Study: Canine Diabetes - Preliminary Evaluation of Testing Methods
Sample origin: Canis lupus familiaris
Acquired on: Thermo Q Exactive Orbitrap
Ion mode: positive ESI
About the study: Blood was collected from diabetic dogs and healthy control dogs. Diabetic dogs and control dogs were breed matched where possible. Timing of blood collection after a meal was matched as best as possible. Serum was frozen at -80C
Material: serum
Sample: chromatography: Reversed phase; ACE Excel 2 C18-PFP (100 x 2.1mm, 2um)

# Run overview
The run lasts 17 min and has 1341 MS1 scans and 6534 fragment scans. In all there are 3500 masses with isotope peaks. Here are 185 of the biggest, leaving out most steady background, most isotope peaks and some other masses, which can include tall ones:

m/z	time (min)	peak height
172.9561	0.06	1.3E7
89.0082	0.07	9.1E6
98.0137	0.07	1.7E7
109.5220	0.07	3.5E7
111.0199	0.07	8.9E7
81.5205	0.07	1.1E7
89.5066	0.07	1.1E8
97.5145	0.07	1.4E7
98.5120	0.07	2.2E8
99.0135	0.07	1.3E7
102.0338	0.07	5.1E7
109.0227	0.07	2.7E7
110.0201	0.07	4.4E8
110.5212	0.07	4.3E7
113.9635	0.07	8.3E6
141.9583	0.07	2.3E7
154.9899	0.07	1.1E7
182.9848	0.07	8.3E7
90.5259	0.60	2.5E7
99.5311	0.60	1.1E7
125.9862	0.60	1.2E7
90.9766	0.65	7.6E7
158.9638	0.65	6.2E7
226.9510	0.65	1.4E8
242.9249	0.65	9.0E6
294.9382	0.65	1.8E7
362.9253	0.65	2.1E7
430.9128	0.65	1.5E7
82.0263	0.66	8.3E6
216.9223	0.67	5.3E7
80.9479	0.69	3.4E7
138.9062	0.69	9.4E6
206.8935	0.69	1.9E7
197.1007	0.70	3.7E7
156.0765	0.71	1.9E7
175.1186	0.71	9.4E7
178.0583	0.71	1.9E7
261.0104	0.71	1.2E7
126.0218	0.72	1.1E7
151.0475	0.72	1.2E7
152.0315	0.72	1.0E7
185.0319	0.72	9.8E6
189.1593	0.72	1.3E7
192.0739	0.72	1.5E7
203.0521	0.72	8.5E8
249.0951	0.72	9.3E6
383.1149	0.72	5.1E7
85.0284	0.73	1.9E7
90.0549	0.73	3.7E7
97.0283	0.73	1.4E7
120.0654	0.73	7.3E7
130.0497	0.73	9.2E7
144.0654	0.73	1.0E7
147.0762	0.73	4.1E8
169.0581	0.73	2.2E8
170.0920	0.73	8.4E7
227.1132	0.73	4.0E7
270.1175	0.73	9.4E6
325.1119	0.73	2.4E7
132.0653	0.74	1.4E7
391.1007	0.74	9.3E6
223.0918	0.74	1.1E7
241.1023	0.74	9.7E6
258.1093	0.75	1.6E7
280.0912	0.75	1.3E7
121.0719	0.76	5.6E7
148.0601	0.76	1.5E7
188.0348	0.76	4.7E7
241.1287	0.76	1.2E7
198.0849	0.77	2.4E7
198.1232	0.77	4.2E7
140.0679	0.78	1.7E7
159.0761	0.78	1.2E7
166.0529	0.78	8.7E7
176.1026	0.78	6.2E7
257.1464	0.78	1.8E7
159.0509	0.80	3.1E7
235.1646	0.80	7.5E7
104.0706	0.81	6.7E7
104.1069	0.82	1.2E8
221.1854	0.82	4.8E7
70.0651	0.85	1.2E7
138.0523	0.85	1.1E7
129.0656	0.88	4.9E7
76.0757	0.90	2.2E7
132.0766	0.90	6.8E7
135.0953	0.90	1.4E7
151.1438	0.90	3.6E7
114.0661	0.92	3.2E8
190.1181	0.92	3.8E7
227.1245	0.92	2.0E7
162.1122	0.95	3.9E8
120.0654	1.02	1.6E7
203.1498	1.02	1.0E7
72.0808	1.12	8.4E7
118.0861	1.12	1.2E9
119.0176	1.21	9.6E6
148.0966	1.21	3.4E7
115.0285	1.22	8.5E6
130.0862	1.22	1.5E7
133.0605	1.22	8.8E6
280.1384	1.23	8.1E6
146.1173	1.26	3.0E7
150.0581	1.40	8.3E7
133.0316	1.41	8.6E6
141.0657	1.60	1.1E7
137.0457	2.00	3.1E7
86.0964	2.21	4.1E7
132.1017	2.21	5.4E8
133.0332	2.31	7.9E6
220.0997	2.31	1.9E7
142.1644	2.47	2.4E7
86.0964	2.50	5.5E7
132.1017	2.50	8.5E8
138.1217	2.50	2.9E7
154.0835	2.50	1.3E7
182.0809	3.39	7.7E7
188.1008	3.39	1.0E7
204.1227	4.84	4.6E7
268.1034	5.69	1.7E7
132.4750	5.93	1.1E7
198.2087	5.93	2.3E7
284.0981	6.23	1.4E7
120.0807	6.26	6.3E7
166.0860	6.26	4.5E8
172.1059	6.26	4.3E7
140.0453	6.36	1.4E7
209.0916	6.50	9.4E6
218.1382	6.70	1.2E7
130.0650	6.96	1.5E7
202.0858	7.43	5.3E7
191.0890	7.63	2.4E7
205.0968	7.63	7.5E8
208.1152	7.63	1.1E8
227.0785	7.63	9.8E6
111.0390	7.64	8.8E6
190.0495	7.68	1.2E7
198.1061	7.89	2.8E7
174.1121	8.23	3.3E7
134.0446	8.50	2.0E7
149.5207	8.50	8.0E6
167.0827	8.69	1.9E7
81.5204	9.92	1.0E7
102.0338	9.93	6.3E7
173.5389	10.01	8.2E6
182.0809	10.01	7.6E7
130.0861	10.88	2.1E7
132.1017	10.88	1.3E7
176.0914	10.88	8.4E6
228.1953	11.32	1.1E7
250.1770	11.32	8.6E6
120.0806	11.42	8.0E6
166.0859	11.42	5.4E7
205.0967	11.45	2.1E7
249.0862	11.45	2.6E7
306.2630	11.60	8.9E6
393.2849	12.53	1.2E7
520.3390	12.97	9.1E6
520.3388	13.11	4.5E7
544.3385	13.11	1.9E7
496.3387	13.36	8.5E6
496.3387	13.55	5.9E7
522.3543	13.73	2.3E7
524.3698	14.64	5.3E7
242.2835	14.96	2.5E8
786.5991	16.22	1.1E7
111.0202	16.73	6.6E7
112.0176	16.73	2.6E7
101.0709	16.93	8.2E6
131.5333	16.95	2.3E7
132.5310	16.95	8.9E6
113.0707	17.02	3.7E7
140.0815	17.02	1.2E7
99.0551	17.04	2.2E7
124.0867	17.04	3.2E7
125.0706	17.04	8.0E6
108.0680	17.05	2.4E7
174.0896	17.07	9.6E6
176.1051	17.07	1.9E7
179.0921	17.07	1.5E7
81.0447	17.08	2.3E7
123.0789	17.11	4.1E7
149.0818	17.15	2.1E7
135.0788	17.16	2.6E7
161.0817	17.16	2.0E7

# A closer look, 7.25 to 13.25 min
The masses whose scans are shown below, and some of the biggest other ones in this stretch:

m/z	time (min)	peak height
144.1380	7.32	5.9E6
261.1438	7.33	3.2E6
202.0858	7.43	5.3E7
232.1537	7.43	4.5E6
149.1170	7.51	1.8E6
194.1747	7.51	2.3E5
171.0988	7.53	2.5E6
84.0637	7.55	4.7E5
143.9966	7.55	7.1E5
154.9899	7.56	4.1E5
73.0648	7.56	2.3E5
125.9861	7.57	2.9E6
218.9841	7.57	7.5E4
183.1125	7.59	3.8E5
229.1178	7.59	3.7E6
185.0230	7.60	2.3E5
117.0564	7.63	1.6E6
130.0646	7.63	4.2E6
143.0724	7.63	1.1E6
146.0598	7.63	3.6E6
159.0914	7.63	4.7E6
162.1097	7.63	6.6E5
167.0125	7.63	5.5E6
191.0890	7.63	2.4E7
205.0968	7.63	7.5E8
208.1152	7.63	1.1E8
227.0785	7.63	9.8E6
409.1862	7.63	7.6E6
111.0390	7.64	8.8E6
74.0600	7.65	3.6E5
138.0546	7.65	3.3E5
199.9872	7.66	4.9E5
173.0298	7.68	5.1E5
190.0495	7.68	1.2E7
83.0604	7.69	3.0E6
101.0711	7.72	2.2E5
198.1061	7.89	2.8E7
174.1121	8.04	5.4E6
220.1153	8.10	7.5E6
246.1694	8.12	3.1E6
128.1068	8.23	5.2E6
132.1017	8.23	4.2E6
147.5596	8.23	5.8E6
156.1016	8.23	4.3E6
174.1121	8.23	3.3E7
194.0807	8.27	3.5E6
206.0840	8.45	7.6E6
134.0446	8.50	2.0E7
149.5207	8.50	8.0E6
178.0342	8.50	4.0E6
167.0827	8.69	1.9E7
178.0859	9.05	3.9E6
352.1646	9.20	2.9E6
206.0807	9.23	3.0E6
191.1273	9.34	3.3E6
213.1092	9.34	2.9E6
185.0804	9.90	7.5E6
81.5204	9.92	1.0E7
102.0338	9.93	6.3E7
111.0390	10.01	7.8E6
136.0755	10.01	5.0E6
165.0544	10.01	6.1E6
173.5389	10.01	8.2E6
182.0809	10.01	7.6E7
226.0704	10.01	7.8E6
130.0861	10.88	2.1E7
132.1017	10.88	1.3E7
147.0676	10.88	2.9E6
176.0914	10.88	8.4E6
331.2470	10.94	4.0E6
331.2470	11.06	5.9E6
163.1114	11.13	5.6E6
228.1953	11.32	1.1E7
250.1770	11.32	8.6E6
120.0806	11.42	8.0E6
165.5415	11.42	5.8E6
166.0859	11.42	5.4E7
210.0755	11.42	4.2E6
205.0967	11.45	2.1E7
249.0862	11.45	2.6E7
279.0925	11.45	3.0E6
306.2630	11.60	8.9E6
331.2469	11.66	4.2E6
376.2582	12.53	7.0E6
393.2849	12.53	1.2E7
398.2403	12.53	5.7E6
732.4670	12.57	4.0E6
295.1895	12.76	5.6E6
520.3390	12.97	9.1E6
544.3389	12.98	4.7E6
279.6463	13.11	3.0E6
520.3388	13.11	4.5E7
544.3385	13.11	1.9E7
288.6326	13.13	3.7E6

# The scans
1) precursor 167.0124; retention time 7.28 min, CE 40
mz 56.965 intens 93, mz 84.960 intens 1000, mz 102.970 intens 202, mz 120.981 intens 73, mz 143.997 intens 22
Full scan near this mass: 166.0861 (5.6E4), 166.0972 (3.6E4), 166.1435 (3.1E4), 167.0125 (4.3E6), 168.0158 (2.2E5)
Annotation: Probably not a sample metabolite as such: calcium adduct ion, CaC5H7N2O2+. Estimated probability 0.75.

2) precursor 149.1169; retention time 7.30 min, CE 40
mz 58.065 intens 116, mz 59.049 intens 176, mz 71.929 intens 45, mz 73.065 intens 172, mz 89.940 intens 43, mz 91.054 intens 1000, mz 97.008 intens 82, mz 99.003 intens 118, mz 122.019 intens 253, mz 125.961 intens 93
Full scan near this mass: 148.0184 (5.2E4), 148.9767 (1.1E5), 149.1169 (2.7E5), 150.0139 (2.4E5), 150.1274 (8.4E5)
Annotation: C7H17O3+; most likely C7H16O3 as [M+H]+. No structure assigned. Some main peaks are unassigned, so the spectrum may be mixed.

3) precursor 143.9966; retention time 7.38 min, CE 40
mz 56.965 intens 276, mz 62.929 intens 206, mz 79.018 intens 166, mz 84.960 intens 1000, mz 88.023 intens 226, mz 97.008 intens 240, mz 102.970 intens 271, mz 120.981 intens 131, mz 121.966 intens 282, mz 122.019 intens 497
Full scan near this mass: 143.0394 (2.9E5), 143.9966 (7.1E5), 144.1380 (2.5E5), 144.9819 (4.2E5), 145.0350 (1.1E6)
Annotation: Reads as inorganic or metal-containing ion. Estimated probability 0.80.

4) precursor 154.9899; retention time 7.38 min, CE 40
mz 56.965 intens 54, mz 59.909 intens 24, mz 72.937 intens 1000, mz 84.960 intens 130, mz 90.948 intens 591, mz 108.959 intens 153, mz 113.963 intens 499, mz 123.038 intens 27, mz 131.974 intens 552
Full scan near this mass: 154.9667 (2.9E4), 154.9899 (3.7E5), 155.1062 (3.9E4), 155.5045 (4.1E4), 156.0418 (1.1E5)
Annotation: Reads as inorganic or metal-containing ion. Estimated probability 0.80.

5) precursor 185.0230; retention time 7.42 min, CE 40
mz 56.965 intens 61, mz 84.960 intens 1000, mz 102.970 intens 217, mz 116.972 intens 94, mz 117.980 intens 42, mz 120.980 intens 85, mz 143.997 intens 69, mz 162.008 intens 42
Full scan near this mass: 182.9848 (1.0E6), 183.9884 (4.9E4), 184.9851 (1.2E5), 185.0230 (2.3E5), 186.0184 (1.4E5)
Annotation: Probably not a sample metabolite as such: calcium adduct ion, CaC5H9N2O3+. Estimated probability 0.93. The spectrum may be mixed.

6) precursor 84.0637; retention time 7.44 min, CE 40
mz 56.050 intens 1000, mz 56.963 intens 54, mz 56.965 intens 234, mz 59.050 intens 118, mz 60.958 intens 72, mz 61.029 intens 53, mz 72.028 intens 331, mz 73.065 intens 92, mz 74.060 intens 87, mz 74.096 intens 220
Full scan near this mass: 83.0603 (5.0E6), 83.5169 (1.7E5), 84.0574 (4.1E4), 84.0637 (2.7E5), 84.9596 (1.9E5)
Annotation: Ion formula probably C4H7N2+. The selected precursor is its M+1 isotope peak. Estimated probability 0.71. The spectrum may be mixed.

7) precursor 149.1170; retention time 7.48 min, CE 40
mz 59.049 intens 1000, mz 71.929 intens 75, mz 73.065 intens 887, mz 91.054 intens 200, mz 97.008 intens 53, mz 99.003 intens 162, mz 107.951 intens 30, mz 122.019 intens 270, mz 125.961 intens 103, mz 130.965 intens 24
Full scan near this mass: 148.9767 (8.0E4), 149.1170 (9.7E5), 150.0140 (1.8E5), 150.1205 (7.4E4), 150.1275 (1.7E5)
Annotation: C7H17O3+; most likely C7H16O3 as [M+H]+. No structure assigned. Estimated probability 0.97. Likely class: Organooxygen compounds.
Annotated peaks:
  73.065 C4H9O+ (loss of C3H8O2)
  59.049 C3H7O+ (loss of C4H10O2)

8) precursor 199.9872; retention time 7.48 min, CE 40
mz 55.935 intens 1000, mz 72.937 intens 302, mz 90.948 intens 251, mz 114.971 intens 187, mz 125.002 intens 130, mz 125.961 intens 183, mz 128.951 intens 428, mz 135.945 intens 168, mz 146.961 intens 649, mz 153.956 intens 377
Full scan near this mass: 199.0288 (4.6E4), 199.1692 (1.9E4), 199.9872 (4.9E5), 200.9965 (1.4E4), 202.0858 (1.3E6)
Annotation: Reads as inorganic or metal-containing ion. Estimated probability 0.80.

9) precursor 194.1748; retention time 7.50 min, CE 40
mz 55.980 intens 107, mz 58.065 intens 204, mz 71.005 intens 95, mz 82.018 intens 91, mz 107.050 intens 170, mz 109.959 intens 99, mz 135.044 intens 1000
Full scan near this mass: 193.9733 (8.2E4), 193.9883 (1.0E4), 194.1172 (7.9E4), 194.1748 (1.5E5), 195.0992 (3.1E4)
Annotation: Unassigned. The spectrum may be mixed.

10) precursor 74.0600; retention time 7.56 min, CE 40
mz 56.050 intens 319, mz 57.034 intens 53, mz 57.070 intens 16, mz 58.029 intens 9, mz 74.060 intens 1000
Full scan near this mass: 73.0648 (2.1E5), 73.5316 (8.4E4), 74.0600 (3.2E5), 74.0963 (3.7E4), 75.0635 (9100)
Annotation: [M+H]+ of C3H7NO; best candidate, uncertain: Aminoacetone, CC(=O)CN. Estimated probability 0.52.
Annotated peaks:
  74.060 C3H8NO+ precursor
  57.034 C3H5O+ (loss of NH3)
  56.050 C3H6N+ (loss of H2O)
Structure candidates for C3H7NO [M+H]+, most likely first:
  0.52 Aminoacetone, CC(=O)CN
  0.48 something else

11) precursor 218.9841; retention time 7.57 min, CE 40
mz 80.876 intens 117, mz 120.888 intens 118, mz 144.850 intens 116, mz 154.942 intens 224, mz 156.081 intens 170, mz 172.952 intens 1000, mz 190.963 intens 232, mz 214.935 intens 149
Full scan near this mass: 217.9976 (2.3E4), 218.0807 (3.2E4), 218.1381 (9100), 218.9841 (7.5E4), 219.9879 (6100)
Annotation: Reads as inorganic or metal-containing ion. Estimated probability 0.80.

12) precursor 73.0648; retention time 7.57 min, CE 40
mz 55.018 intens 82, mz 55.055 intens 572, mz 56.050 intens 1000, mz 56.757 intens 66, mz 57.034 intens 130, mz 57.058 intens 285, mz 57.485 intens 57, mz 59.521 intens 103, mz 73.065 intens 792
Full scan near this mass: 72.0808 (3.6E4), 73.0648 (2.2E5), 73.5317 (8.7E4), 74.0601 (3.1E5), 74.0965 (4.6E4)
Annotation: Composition C4H9O+; not identified further. A better scan would help confirm this.

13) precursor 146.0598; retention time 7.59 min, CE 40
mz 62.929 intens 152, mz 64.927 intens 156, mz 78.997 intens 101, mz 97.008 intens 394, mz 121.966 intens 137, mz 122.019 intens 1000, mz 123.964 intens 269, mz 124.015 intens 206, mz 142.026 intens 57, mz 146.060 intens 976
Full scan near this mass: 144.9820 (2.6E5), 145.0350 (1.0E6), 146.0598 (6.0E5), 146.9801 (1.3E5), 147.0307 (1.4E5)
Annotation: Ion formula probably C9H8NO+. Some main peaks are unassigned, so the spectrum may be mixed.

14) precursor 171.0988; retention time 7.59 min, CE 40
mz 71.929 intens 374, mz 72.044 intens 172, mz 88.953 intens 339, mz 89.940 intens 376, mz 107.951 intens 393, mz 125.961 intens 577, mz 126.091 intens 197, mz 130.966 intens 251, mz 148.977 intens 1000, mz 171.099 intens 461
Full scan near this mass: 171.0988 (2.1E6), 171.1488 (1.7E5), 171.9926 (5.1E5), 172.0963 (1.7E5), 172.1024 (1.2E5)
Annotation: This mass peaks at the same time as that of scan 2, and together they fit one molecule, C7H16O3, as [M+H]+ there and [M+Na]+ here. The ion is then C7H16NaO3+.

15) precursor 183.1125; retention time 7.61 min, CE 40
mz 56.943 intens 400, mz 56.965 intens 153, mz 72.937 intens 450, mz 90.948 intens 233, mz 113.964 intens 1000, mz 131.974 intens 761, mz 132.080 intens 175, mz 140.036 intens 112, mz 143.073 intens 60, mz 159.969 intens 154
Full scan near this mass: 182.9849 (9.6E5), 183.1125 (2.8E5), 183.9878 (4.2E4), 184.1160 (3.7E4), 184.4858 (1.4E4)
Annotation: Reads as inorganic or metal-containing ion. Estimated probability 0.80. The spectrum may be mixed.

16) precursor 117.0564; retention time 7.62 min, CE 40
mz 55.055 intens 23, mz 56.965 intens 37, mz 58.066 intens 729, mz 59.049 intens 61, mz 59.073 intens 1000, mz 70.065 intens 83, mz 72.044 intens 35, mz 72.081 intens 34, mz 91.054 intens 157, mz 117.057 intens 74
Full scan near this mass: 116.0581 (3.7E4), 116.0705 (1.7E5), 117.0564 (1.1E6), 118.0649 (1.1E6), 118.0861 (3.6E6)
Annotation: Unknown.

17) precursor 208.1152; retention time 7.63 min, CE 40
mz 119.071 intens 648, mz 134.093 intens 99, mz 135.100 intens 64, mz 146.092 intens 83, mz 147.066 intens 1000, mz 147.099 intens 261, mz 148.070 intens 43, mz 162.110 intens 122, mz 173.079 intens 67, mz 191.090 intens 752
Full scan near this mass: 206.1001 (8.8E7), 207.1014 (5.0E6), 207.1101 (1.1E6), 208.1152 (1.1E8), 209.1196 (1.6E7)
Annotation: Precursor loses NH3 to 191.090, CH2O2 to 162.110.

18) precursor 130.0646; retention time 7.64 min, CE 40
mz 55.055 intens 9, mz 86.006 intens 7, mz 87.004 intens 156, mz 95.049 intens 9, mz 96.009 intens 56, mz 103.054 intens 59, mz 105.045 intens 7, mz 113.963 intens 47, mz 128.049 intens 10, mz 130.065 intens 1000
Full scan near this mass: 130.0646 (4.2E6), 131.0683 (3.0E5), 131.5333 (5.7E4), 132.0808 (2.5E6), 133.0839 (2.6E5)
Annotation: Composition C9H8N+; not identified further. May be an in-source fragment.

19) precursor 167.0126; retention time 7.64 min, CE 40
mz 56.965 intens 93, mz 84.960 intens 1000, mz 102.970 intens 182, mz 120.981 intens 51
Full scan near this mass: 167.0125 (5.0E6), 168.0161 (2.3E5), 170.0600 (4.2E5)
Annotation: Reads as inorganic or metal-containing ion. Estimated probability 0.80.

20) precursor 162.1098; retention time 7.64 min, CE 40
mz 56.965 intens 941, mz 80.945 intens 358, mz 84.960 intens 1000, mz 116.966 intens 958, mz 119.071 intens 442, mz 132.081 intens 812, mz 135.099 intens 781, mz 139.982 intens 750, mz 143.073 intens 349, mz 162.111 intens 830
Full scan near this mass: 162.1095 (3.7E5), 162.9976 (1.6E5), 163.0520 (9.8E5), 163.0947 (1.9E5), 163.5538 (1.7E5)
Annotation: Precursor loses HCN to 135.099.

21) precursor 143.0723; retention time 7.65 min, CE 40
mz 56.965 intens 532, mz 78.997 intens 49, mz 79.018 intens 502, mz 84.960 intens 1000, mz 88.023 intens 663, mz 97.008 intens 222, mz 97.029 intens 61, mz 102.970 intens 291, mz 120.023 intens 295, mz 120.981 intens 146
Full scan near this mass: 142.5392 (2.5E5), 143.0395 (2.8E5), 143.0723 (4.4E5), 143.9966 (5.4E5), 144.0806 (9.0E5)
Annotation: Unassigned. The spectrum may be mixed.

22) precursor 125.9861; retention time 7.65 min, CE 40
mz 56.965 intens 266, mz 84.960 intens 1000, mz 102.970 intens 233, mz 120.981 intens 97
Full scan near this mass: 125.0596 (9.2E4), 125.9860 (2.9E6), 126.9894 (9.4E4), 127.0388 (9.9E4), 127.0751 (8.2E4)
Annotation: Probably not a sample metabolite as such: calcium adduct ion, CaC3H4NO2+. Estimated probability 0.65.

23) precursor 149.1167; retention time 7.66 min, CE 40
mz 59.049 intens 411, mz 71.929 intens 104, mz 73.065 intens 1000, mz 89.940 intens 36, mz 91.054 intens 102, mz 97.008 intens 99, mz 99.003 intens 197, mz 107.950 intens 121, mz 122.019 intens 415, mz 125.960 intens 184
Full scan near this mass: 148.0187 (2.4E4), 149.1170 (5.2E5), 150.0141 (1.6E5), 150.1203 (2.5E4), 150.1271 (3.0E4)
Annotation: C7H17O3+; most likely C7H16O3 as [M+H]+. No structure assigned. Estimated probability 0.98. Likely class: Organooxygen compounds.
Annotated peaks:
  73.065 C4H9O+ (loss of C3H8O2)
  59.049 C3H7O+ (loss of C4H10O2)

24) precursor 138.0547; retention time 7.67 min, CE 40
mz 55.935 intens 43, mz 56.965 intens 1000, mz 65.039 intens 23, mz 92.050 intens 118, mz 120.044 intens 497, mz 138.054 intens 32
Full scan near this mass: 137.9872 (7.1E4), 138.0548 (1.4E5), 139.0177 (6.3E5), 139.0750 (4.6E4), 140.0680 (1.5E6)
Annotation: Composition C7H8NO2+; not identified further. Some main peaks are unassigned, so the spectrum may be mixed.

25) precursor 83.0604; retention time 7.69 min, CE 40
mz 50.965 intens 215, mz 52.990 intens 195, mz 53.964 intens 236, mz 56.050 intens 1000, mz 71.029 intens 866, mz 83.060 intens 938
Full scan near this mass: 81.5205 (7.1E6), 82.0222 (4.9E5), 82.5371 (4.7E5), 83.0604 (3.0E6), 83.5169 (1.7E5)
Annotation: Ion formula probably C4H7N2+.

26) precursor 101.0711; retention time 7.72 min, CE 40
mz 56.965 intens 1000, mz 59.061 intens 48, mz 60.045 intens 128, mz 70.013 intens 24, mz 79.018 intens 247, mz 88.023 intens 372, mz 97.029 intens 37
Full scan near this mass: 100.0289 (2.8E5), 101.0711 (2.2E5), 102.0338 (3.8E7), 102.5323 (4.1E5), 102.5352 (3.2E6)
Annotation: Ion formula probably C4H9N2O+. Another ion of the same compound would help confirm this. Some main peaks are unassigned, so the spectrum may be mixed. The spectrum may be mixed.

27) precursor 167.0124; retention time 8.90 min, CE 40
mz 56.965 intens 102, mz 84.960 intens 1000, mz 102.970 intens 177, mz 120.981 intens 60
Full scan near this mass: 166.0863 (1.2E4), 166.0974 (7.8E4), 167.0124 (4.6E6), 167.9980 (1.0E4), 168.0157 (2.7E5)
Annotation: Probably not a sample metabolite as such: calcium adduct ion, CaC5H7N2O2+. Estimated probability 0.89.

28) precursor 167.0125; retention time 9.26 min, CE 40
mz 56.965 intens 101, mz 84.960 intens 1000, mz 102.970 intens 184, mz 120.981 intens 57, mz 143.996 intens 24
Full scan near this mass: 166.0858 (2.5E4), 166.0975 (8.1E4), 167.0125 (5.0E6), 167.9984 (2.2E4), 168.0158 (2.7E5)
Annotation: Reads as inorganic or metal-containing ion. Estimated probability 0.80.

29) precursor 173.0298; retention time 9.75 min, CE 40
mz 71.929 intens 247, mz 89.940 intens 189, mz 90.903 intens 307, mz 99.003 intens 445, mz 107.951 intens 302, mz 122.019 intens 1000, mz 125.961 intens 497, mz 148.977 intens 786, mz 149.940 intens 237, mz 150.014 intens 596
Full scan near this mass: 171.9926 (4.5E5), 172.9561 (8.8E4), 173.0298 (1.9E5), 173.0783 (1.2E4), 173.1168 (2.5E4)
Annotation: Reads as inorganic or metal-containing ion. Estimated probability 0.80.

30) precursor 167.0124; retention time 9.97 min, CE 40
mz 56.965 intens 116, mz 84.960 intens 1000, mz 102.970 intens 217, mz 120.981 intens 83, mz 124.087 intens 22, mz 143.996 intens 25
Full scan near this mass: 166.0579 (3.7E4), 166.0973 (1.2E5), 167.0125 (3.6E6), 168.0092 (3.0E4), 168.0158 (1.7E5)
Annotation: Reads as inorganic or metal-containing ion. Estimated probability 0.80.

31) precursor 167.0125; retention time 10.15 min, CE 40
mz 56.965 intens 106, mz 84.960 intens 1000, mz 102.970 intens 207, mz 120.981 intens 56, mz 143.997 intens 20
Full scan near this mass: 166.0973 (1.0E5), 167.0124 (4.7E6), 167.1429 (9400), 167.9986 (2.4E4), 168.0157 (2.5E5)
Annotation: Reads as inorganic or metal-containing ion. Estimated probability 0.80.

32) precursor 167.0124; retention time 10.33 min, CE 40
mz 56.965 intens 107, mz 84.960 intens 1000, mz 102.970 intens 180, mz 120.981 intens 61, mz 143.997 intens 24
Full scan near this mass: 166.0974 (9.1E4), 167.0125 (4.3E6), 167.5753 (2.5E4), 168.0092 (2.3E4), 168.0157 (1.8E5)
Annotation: Reads as inorganic or metal-containing ion. Estimated probability 0.80.

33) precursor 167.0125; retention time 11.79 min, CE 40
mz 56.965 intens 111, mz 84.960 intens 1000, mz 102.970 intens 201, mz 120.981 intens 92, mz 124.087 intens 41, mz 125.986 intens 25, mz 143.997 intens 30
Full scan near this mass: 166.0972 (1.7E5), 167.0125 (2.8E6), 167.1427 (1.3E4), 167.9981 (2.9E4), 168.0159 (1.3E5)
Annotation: Reads as inorganic or metal-containing ion. Estimated probability 0.80.

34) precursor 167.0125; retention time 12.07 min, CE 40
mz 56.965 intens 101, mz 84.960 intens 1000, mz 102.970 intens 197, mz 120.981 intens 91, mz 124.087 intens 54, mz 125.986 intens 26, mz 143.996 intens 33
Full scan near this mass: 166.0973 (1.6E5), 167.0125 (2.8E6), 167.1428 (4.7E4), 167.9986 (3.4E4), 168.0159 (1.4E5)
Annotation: Reads as inorganic or metal-containing ion. Estimated probability 0.80.

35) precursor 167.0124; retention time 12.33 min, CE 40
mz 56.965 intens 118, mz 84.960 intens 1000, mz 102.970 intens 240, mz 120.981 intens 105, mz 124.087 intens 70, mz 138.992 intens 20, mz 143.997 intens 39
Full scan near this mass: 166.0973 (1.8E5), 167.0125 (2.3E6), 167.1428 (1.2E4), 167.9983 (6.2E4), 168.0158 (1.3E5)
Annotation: Reads as inorganic or metal-containing ion. Estimated probability 0.80.

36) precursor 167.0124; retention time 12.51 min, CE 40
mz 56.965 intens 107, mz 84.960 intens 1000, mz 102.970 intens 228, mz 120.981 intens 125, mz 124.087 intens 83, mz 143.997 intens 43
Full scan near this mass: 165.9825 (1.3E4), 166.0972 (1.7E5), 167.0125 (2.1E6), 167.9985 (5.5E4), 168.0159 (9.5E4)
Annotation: Reads as inorganic or metal-containing ion. Estimated probability 0.80.

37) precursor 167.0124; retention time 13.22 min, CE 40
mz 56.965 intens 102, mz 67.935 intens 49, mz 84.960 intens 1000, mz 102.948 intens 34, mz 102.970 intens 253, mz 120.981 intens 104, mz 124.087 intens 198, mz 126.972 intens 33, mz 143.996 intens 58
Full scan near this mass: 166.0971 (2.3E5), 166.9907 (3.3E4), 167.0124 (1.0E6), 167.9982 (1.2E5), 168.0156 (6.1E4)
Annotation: Probably not a sample metabolite as such: calcium adduct ion, CaC5H7N2O2+. Estimated probability 0.89.

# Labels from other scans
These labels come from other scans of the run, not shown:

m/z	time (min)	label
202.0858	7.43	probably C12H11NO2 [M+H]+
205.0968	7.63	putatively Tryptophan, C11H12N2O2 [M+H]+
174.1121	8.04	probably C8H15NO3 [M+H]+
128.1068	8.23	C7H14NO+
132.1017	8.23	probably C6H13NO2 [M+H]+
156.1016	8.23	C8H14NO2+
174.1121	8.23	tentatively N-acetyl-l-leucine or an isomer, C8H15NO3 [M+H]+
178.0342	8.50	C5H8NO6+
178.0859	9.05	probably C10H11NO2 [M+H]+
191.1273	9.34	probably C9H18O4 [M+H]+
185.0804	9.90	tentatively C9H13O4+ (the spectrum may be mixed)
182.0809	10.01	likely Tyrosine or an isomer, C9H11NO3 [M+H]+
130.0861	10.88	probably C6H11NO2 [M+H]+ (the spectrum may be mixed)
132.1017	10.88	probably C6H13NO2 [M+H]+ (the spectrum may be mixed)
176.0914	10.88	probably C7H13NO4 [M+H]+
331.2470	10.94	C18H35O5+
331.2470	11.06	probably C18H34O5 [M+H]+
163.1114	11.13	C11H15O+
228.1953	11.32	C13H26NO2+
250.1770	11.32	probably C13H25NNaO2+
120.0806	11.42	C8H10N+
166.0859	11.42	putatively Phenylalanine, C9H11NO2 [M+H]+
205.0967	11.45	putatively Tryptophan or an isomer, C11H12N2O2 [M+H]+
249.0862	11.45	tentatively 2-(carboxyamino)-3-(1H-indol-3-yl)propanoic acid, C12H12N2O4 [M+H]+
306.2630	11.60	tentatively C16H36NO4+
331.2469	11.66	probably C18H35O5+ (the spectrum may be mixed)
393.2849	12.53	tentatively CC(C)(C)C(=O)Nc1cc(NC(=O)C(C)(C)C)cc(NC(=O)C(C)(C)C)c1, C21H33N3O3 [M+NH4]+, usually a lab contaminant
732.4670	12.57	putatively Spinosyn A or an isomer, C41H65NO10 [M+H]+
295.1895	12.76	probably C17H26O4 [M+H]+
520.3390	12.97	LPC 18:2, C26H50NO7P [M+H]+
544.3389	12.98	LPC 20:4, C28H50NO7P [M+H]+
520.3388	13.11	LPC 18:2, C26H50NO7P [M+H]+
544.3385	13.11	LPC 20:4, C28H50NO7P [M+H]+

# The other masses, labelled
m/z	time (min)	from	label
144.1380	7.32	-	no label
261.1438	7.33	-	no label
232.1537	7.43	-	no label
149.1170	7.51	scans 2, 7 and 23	probably C7H16O3 [M+H]+ (the spectrum may be mixed)
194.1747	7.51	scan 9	no label
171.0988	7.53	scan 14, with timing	probably [M+Na]+ of the molecule that gives 149.1170 (C7H16O3)
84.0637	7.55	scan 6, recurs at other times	perhaps an isotope peak of C4H7N2+ (perhaps background, or a peak's tail)
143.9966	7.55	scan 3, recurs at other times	probably an inorganic or metal-containing ion (perhaps background, or a peak's tail)
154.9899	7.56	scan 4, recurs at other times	probably an inorganic or metal-containing ion (perhaps background, or a peak's tail)
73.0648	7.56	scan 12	probably C4H9O+
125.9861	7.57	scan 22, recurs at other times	probably a calcium adduct ion (perhaps background, or a peak's tail)
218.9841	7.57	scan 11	probably an inorganic or metal-containing ion
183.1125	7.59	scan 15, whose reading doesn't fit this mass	no label
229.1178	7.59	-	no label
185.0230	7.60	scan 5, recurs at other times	probably a calcium adduct ion (perhaps background, or a peak's tail)
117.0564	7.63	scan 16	no label
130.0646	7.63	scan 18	probably C9H8N+
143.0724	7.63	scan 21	no label
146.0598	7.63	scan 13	tentatively C9H8NO+ (the spectrum may be mixed)
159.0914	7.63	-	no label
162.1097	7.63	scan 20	no label
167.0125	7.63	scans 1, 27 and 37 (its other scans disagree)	probably a calcium adduct ion
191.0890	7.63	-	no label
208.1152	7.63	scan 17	no label
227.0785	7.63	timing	probably [M+Na]+ of the molecule that gives 205.0968 (putatively Tryptophan)
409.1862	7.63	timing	probably [2M+H]+ of the molecule that gives 205.0968 (putatively Tryptophan)
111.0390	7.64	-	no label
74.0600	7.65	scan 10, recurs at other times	tentatively Aminoacetone, C3H7NO [M+H]+ (perhaps background, or a peak's tail)
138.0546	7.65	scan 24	probably C7H8NO2+ (the spectrum may be mixed)
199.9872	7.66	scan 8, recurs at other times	probably an inorganic or metal-containing ion (perhaps background, or a peak's tail)
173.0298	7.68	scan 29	probably an inorganic or metal-containing ion
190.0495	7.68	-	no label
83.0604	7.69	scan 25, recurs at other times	tentatively C4H7N2+ (perhaps background, or a peak's tail)
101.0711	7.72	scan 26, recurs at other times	tentatively C4H9N2O+ (the spectrum may be mixed) (perhaps background, or a peak's tail)
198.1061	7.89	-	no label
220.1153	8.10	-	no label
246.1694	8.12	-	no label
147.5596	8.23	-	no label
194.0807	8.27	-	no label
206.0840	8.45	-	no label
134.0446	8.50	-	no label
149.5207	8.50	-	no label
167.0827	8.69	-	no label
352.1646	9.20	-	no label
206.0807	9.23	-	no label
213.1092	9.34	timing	probably [M+Na]+ of the molecule that gives 191.1273 (C9H18O4)
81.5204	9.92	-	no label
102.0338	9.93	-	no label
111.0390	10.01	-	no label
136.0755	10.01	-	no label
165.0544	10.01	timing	probably [M+H-NH3]+ of the molecule that gives 182.0809 (likely Tyrosine or an isomer)
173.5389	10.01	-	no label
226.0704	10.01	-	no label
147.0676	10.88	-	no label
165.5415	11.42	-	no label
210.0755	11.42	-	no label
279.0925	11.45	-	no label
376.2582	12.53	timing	probably [M+H]+ of the molecule that gives 393.2849 (C21H33N3O3), usually a lab contaminant
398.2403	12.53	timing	probably [M+Na]+ of the molecule that gives 393.2849 (C21H33N3O3), usually a lab contaminant
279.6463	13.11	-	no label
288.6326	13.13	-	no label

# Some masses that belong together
- At 7.51 min, 2 masses probably come from one molecule, C7H16O3: 149.1170 [M+H]+ and 171.0988 [M+Na]+.
- At 7.63 min, 3 masses probably come from one molecule, putatively Tryptophan (C11H12N2O2): 205.0968 [M+H]+, 227.0785 [M+Na]+ and 409.1862 [2M+H]+.
- At 9.34 min, 2 masses probably come from one molecule, C9H18O4: 191.1273 [M+H]+ and 213.1092 [M+Na]+.
- At 10.01 min, 2 masses probably come from one molecule, likely Tyrosine or an isomer (C9H11NO3): 182.0809 [M+H]+ and 165.0544 [M+H-NH3]+.
- At 12.53 min, 3 masses probably come from one molecule, tentatively CC(C)(C)C(=O)Nc1cc(NC(=O)C(C)(C)C)cc(NC(=O)C(C)(C)C)c1 (C21H33N3O3), usually a lab contaminant: 393.2849 [M+NH4]+, 376.2582 [M+H]+ and 398.2403 [M+Na]+.